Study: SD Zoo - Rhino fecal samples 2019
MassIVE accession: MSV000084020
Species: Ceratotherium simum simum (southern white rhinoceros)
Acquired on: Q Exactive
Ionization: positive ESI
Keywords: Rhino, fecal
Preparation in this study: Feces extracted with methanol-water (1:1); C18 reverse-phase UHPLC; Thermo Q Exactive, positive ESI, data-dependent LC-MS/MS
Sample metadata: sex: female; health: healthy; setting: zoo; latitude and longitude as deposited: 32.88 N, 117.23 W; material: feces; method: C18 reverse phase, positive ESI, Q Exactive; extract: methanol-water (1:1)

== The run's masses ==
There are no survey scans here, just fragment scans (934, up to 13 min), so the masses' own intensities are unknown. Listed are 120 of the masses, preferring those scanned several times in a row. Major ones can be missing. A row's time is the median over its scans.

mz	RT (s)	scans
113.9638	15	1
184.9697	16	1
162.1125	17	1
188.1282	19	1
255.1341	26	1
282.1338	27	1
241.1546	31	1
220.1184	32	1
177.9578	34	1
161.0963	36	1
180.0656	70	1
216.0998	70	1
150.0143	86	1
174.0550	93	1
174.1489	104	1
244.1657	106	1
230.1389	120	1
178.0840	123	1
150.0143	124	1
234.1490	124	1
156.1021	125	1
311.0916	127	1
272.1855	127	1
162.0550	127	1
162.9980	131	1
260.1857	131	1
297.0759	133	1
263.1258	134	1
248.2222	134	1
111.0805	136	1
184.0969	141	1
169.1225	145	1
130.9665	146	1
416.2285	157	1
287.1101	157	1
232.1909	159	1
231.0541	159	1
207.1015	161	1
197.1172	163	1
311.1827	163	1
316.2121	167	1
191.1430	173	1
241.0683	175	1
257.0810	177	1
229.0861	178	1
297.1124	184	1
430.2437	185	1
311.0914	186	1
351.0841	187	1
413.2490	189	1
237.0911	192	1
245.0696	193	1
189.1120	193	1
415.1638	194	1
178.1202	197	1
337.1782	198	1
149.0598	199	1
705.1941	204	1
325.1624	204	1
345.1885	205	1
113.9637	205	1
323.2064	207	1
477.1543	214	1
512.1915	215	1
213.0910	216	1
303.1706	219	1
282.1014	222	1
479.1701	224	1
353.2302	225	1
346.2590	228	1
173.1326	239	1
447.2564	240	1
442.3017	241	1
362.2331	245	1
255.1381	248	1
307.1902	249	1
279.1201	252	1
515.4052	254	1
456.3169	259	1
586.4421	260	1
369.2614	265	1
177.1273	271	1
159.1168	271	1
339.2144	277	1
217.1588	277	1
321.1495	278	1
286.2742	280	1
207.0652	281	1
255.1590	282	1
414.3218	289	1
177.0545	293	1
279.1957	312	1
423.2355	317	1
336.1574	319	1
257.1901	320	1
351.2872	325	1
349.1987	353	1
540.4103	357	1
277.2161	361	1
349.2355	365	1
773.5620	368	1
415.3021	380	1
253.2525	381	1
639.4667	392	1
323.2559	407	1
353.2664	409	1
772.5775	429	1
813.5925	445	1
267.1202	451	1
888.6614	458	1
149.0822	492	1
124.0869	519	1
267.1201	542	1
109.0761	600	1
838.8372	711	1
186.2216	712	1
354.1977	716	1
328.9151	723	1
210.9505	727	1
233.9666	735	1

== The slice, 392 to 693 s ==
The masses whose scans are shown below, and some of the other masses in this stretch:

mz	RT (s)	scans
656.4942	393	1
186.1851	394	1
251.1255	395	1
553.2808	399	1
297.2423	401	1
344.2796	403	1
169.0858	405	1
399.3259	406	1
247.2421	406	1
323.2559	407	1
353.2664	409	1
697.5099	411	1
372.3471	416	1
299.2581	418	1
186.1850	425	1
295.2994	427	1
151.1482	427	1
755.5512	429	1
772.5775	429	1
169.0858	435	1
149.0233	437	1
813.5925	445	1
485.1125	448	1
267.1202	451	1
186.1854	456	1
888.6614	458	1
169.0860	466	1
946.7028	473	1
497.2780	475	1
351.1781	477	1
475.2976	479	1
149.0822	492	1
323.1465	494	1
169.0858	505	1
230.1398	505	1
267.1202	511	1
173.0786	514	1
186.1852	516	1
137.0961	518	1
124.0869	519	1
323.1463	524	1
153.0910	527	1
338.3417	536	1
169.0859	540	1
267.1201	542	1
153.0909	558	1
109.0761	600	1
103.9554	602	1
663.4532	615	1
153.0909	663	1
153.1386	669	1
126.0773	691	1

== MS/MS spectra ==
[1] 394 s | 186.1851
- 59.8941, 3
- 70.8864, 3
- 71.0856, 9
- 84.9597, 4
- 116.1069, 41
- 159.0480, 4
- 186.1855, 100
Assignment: Likely formula C11H23NO ([M+H]+, ion C11H24NO+). Confidence 0.95.
Fragment ions: 186.1855 = precursor; 116.1069 = C6H14NO+ (loss of C5H10); 71.0856 = C5H11+
Candidates for C11H23NO [M+H]+, with the chance of each: CCC(C)CNC(=O)C(C)C(C)C (in silico): 0.12; N-[(2S)-2-methylbutyl]hexanamide, CCCCCC(=O)NCC(C)CC: 0.08; 3-methyl-N-(2-methylbutyl)pentanamide, CCC(C)CNC(=O)CC(C)CC: 0.08; N-pentylhexanamide, CCCCCNC(=O)CCCCC: 0.07; other: 0.65

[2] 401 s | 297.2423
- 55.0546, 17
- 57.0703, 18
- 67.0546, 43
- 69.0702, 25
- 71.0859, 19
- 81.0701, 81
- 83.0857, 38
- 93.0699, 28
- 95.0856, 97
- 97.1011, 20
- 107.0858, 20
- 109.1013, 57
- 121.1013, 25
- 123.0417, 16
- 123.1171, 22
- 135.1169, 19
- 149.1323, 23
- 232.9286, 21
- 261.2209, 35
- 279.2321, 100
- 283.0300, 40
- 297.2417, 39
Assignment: Composition C18H33O3+; not identified further. Confidence 1.00.
Fragment ions: 297.2417 = precursor; 279.2321 = C18H31O2+ (loss of H2O); 261.2209 = C18H29O+ (loss of 2 H2O); 149.1323 = C11H17+; 135.1169 = C10H15+; 123.1171 = C9H15+; 121.1013 = C9H13+; 109.1013 = C8H13+; 107.0858 = C8H11+; 97.1011 = C7H13+; 95.0856 = C7H11+; 93.0699 = C7H9+; 83.0857 = C6H11+; 81.0701 = C6H9+; 71.0859 = C5H11+; 69.0702 = C5H9+; 67.0546 = C5H7+; 57.0703 = C4H9+; 55.0546 = C4H7+

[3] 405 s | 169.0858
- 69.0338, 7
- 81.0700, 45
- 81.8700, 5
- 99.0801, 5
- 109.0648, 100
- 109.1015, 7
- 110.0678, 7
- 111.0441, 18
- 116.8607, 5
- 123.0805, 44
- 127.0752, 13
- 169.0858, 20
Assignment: Likely formula C9H12O3 ([M+H]+, ion C9H13O3+). Confidence 0.96.
Fragment ions: 169.0858 = precursor; 127.0752 = C7H11O2+ (loss of C2H2O); 123.0805 = C8H11O+ (loss of CH2O2); 111.0441 = C6H7O2+ (loss of C3H6O); 109.0648 = C7H9O+ (loss of C2H4O2); 99.0801 = C6H11O+ (loss of C3H2O2); 81.0700 = C6H9+ (loss of C3H4O3); 69.0338 = C4H5O+
Candidates for C9H12O3 [M+H]+, with the chance of each: 3-methyl-2-(3-oxobutyl)-2H-furan-5-one, CC(=O)CCC1OC(=O)C=C1C: 0.40; 3,5-dimethyl-5-(2-oxopropyl)furan-2-one, CC(=O)CC1(C)C=C(C)C(=O)O1: 0.10; CC(=O)CCC1=C(C)COC1=O (in silico): 0.05; other: 0.45

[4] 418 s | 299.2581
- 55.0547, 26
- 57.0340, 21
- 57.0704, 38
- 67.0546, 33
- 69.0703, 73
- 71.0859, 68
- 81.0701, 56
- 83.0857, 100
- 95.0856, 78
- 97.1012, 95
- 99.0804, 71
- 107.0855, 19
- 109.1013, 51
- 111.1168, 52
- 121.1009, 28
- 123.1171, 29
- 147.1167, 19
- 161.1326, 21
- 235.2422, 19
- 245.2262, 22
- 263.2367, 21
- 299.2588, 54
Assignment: Composition C18H35O3+; not identified further. Confidence 1.00.
Fragment ions: 299.2588 = precursor; 263.2367 = C18H31O+ (loss of 2 H2O); 245.2262 = C18H29+ (loss of 3 H2O); 235.2422 = C17H31+ (loss of CH2O2 + H2O); 161.1326 = C12H17+; 147.1167 = C11H15+; 123.1171 = C9H15+; 121.1009 = C9H13+; 111.1168 = C8H15+; 109.1013 = C8H13+; 107.0855 = C8H11+; 99.0804 = C6H11O+; 97.1012 = C7H13+; 95.0856 = C7H11+; 83.0857 = C6H11+; 81.0701 = C6H9+; 71.0859 = C5H11+; 69.0703 = C5H9+; 67.0546 = C5H7+; 57.0704 = C4H9+; 57.0340 = C3H5O+; 55.0547 = C4H7+

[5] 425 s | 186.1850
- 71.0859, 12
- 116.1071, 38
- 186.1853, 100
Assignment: Likely formula C11H23NO ([M+H]+, ion C11H24NO+). Confidence 0.94.
Fragment ions: 186.1853 = precursor; 116.1071 = C6H14NO+ (loss of C5H10); 71.0859 = C5H11+

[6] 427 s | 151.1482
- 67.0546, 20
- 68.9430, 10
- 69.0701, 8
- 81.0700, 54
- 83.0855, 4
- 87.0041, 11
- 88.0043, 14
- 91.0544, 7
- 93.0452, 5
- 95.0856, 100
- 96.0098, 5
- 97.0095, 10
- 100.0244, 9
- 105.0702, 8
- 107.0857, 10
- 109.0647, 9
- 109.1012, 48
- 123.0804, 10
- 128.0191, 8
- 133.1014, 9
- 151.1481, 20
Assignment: Composition C11H19+; not identified further. This scan alone may not settle the call. Confidence 0.98.
Fragment ions: 151.1481 = precursor; 109.1012 = C8H13+ (loss of C3H6); 107.0857 = C8H11+ (loss of C3H8); 95.0856 = C7H11+ (loss of C4H8); 83.0855 = C6H11+ (loss of C5H8); 81.0700 = C6H9+ (loss of C5H10); 69.0701 = C5H9+ (loss of C6H10); 67.0546 = C5H7+ (loss of C6H12)

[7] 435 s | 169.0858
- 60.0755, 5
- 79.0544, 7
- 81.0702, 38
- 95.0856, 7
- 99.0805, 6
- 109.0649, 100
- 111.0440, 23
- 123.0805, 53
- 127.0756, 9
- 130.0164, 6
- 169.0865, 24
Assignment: Likely formula C9H12O3 ([M+H]+, ion C9H13O3+). Confidence 0.96.
Fragment ions: 169.0865 = precursor; 127.0756 = C7H11O2+ (loss of C2H2O); 123.0805 = C8H11O+ (loss of CH2O2); 111.0440 = C6H7O2+ (loss of C3H6O); 109.0649 = C7H9O+ (loss of C2H4O2); 99.0805 = C6H11O+ (loss of C3H2O2); 95.0856 = C7H11+ (loss of C2H2O3); 81.0702 = C6H9+ (loss of C3H4O3); 79.0544 = C6H7+ (loss of C3H6O3)
Candidates for C9H12O3 [M+H]+, with the chance of each: 3-methyl-2-(3-oxobutyl)-2H-furan-5-one, CC(=O)CCC1OC(=O)C=C1C: 0.40; 3,5-dimethyl-5-(2-oxopropyl)furan-2-one, CC(=O)CC1(C)C=C(C)C(=O)O1: 0.10; CC(=O)CCC1=C(C)COC1=O (in silico): 0.05; other: 0.45

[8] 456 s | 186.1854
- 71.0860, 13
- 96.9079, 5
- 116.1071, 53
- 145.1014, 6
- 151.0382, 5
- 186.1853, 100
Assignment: Likely formula C11H23NO ([M+H]+, ion C11H24NO+). Confidence 0.95.
Fragment ions: 186.1853 = precursor; 116.1071 = C6H14NO+ (loss of C5H10); 71.0860 = C5H11+

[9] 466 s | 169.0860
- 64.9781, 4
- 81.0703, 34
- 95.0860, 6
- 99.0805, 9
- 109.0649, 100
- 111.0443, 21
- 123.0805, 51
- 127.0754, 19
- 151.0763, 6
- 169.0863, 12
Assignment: Likely formula C9H12O3 ([M+H]+, ion C9H13O3+). Confidence 0.96.
Fragment ions: 169.0863 = precursor; 151.0763 = C9H11O2+ (loss of H2O); 127.0754 = C7H11O2+ (loss of C2H2O); 123.0805 = C8H11O+ (loss of CH2O2); 111.0443 = C6H7O2+ (loss of C3H6O); 109.0649 = C7H9O+ (loss of C2H4O2); 99.0805 = C6H11O+ (loss of C3H2O2); 95.0860 = C7H11+ (loss of C2H2O3); 81.0703 = C6H9+ (loss of C3H4O3)
Candidates for C9H12O3 [M+H]+, with the chance of each: 3-methyl-2-(3-oxobutyl)-2H-furan-5-one, CC(=O)CCC1OC(=O)C=C1C: 0.40; 3,5-dimethyl-5-(2-oxopropyl)furan-2-one, CC(=O)CC1(C)C=C(C)C(=O)O1: 0.10; CC(=O)CCC1=C(C)COC1=O (in silico): 0.05; other: 0.45

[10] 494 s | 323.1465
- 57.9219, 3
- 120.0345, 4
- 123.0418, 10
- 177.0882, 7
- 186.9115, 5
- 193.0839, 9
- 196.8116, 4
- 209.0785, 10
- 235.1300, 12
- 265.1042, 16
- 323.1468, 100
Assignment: Likely formula C15H24O6 ([M+Na]+, ion C15H24NaO6+). Confidence 0.93.
Fragment ions: 323.1468 = precursor; 265.1042 = C12H18NaO5+ (loss of C3H6O); 235.1300 = C12H20NaO3+ (loss of C3H4O3); 209.0785 = C9H14NaO4+; 193.0839 = C9H14NaO3+; 177.0882 = C9H14NaO2+; 123.0418 = C5H8NaO2+

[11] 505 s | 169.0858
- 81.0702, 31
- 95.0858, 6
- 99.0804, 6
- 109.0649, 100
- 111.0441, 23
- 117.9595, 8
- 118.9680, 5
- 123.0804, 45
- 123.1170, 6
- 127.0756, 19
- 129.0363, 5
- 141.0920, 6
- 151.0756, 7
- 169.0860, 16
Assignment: Likely formula C9H12O3 ([M+H]+, ion C9H13O3+). Confidence 0.82.
Fragment ions: 169.0860 = precursor; 151.0756 = C9H11O2+ (loss of H2O); 141.0920 = C8H13O2+ (loss of CO); 127.0756 = C7H11O2+ (loss of C2H2O); 123.0804 = C8H11O+ (loss of CH2O2); 111.0441 = C6H7O2+ (loss of C3H6O); 109.0649 = C7H9O+ (loss of C2H4O2); 99.0804 = C6H11O+ (loss of C3H2O2); 95.0858 = C7H11+ (loss of C2H2O3); 81.0702 = C6H9+ (loss of C3H4O3)
Candidates for C9H12O3 [M+H]+, with the chance of each: 3-methyl-2-(3-oxobutyl)-2H-furan-5-one, CC(=O)CCC1OC(=O)C=C1C: 0.27; 3,5-dimethyl-5-(2-oxopropyl)furan-2-one, CC(=O)CC1(C)C=C(C)C(=O)O1: 0.14; CC(=O)CCC1=C(C)COC1=O (in silico): 0.05; other: 0.54

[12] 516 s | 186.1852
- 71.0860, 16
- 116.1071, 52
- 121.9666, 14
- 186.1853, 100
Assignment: Likely formula C11H23NO ([M+H]+, ion C11H24NO+). Confidence 1.00.
Fragment ions: 186.1853 = precursor; 116.1071 = C6H14NO+ (loss of C5H10); 71.0860 = C5H11+
Candidates for C11H23NO [M+H]+, with the chance of each: CCC(C)CNC(=O)C(C)C(C)C (in silico): 0.15; 2,3-dimethyl-N-(3-methylbutyl)butanamide, CC(C)CCNC(=O)C(C)C(C)C: 0.05; 3-methyl-N-(2-methylbutyl)pentanamide, CCC(C)CNC(=O)CC(C)CC: 0.05; other: 0.75

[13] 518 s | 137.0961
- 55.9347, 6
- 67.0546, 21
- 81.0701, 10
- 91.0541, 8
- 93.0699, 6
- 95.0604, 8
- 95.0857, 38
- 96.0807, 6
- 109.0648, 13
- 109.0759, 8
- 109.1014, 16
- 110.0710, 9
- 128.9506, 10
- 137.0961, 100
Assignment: Composition C9H13O+; not identified further. Confidence 1.00.
Fragment ions: 137.0961 = precursor; 109.1014 = C8H13+ (loss of CO); 109.0648 = C7H9O+ (loss of C2H4); 95.0857 = C7H11+ (loss of C2H2O); 93.0699 = C7H9+ (loss of C2H4O); 91.0541 = C7H7+ (loss of C2H6O); 81.0701 = C6H9+ (loss of C3H4O); 67.0546 = C5H7+ (loss of C4H6O)

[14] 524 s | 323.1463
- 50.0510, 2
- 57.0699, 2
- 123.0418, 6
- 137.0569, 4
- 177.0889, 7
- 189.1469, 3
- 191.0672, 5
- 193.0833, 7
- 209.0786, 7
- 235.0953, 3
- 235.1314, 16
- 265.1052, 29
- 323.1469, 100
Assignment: Likely formula C15H24O6 ([M+Na]+, ion C15H24NaO6+). Confidence 0.95.
Fragment ions: 323.1469 = precursor; 265.1052 = C12H18NaO5+ (loss of C3H6O); 235.1314 = C12H20NaO3+ (loss of C3H4O3); 209.0786 = C9H14NaO4+; 193.0833 = C9H14NaO3+; 191.0672 = C9H12NaO3+; 177.0889 = C9H14NaO2+; 137.0569 = C6H10NaO2+; 123.0418 = C5H8NaO2+; 57.0699 = C4H9+

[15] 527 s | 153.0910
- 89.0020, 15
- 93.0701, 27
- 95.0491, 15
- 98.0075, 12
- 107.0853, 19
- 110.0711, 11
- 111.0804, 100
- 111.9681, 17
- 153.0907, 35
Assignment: Composition C9H13O2+; not identified further. Confidence 1.00.
Fragment ions: 153.0907 = precursor; 111.0804 = C7H11O+ (loss of C2H2O); 107.0853 = C8H11+ (loss of CH2O2); 95.0491 = C6H7O+ (loss of C3H6O); 93.0701 = C7H9+ (loss of C2H4O2)

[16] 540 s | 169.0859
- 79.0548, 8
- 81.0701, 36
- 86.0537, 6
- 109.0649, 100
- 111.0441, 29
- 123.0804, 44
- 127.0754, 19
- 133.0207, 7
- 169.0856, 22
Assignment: Likely formula C9H12O3 ([M+H]+, ion C9H13O3+). Confidence 0.96.
Fragment ions: 169.0856 = precursor; 127.0754 = C7H11O2+ (loss of C2H2O); 123.0804 = C8H11O+ (loss of CH2O2); 111.0441 = C6H7O2+ (loss of C3H6O); 109.0649 = C7H9O+ (loss of C2H4O2); 81.0701 = C6H9+ (loss of C3H4O3); 79.0548 = C6H7+ (loss of C3H6O3)
Candidates for C9H12O3 [M+H]+, with the chance of each: 3-methyl-2-(3-oxobutyl)-2H-furan-5-one, CC(=O)CCC1OC(=O)C=C1C: 0.40; 3,5-dimethyl-5-(2-oxopropyl)furan-2-one, CC(=O)CC1(C)C=C(C)C(=O)O1: 0.10; CC(=O)CCC1=C(C)COC1=O (in silico): 0.05; other: 0.45

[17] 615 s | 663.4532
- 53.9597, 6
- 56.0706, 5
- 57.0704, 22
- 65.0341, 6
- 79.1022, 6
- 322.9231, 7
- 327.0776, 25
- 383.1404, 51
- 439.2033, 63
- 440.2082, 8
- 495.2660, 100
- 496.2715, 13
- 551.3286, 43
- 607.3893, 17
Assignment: [M+H]+ of C42H63O4P, probably Tris(2,4-di-tert-butylphenyl)phosphate, CC(C)(C)c1ccc(OP(=O)(Oc2ccc(C(C)(C)C)cc2C(C)(C)C)Oc2ccc(C(C)(C)C)cc2C(C)(C)C)c(C(C)(C)C)c1. Confidence 0.80. Likely class: Organic phosphoric acids and derivatives.
Fragment ions: 551.3286 = C34H48O4P+; 495.2660 = C30H40O4P+; 439.2033 = C26H32O4P+; 383.1404 = C22H24O4P+; 327.0776 = C18H16O4P+; 57.0704 = C4H9+ (*C(C)(C)C)
Candidates for C42H63O4P [M+H]+, with the chance of each: Tris(2,4-di-tert-butylphenyl)phosphate, CC(C)(C)c1ccc(OP(=O)(Oc2ccc(C(C)(C)C)cc2C(C)(C)C)Oc2ccc(C(C)(C)C)cc2C(C)(C)C)c(C(C)(C)C)c1: 0.80; other: 0.20

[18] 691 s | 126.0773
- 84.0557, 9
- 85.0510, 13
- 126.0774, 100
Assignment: Composition C4H8N5+; not identified further. Confidence 1.00.
Fragment ions: 126.0774 = precursor; 84.0557 = C3H6N3+ (loss of CH2N2)

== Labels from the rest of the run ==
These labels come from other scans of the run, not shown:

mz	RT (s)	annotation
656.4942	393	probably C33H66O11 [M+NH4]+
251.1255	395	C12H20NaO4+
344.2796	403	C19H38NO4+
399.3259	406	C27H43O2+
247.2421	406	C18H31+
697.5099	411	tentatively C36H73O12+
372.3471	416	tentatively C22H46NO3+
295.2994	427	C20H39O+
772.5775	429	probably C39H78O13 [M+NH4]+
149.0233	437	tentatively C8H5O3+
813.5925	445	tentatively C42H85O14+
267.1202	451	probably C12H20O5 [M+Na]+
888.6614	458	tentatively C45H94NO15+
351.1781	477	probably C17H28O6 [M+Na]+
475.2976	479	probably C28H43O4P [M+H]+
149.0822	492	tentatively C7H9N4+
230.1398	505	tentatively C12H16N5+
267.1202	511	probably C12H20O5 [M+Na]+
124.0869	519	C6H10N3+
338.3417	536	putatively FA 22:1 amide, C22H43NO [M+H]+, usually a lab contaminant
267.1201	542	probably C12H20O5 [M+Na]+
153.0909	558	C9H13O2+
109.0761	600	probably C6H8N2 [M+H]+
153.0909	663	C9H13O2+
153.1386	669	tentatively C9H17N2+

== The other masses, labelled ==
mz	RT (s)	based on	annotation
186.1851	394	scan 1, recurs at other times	probably C11H23NO [M+H]+ (perhaps background, or a peak's tail)
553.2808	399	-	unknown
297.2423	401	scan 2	C18H33O3+
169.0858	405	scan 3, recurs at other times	probably C9H12O3 [M+H]+ (perhaps background, or a peak's tail)
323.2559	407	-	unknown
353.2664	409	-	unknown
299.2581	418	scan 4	C18H35O3+
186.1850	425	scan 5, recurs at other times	probably C11H23NO [M+H]+ (perhaps background, or a peak's tail)
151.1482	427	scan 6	probably C11H19+
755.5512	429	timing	probably [M+H]+ of the molecule that gives 772.5775 (C39H78O13)
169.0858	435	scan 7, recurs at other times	probably C9H12O3 [M+H]+ (perhaps background, or a peak's tail)
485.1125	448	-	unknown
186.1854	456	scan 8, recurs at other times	probably C11H23NO [M+H]+ (perhaps background, or a peak's tail)
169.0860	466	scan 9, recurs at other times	probably C9H12O3 [M+H]+ (perhaps background, or a peak's tail)
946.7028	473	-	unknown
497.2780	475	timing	probably [M+Na]+ of the molecule that gives 475.2976 (C28H43O4P)
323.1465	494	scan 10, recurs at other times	probably C15H24O6 [M+Na]+ (perhaps background, or a peak's tail)
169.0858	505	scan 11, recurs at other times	probably C9H12O3 [M+H]+ (perhaps background, or a peak's tail)
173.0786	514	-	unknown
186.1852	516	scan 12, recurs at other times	probably C11H23NO [M+H]+ (perhaps background, or a peak's tail)
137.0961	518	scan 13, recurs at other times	C9H13O+ (perhaps background, or a peak's tail)
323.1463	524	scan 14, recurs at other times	probably C15H24O6 [M+Na]+ (perhaps background, or a peak's tail)
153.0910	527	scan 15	C9H13O2+
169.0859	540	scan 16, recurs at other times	probably C9H12O3 [M+H]+ (perhaps background, or a peak's tail)
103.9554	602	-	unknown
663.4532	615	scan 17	likely Tris(2,4-di-tert-butylphenyl)phosphate, C42H63O4P [M+H]+, usually a lab contaminant
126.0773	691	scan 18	C4H8N5+

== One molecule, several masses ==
- At 429 s, 2 masses probably come from one molecule, C39H78O13: 772.5775 [M+NH4]+ and 755.5512 [M+H]+.
- At 479 s, 2 masses probably come from one molecule, C28H43O4P: 475.2976 [M+H]+ and 497.2780 [M+Na]+.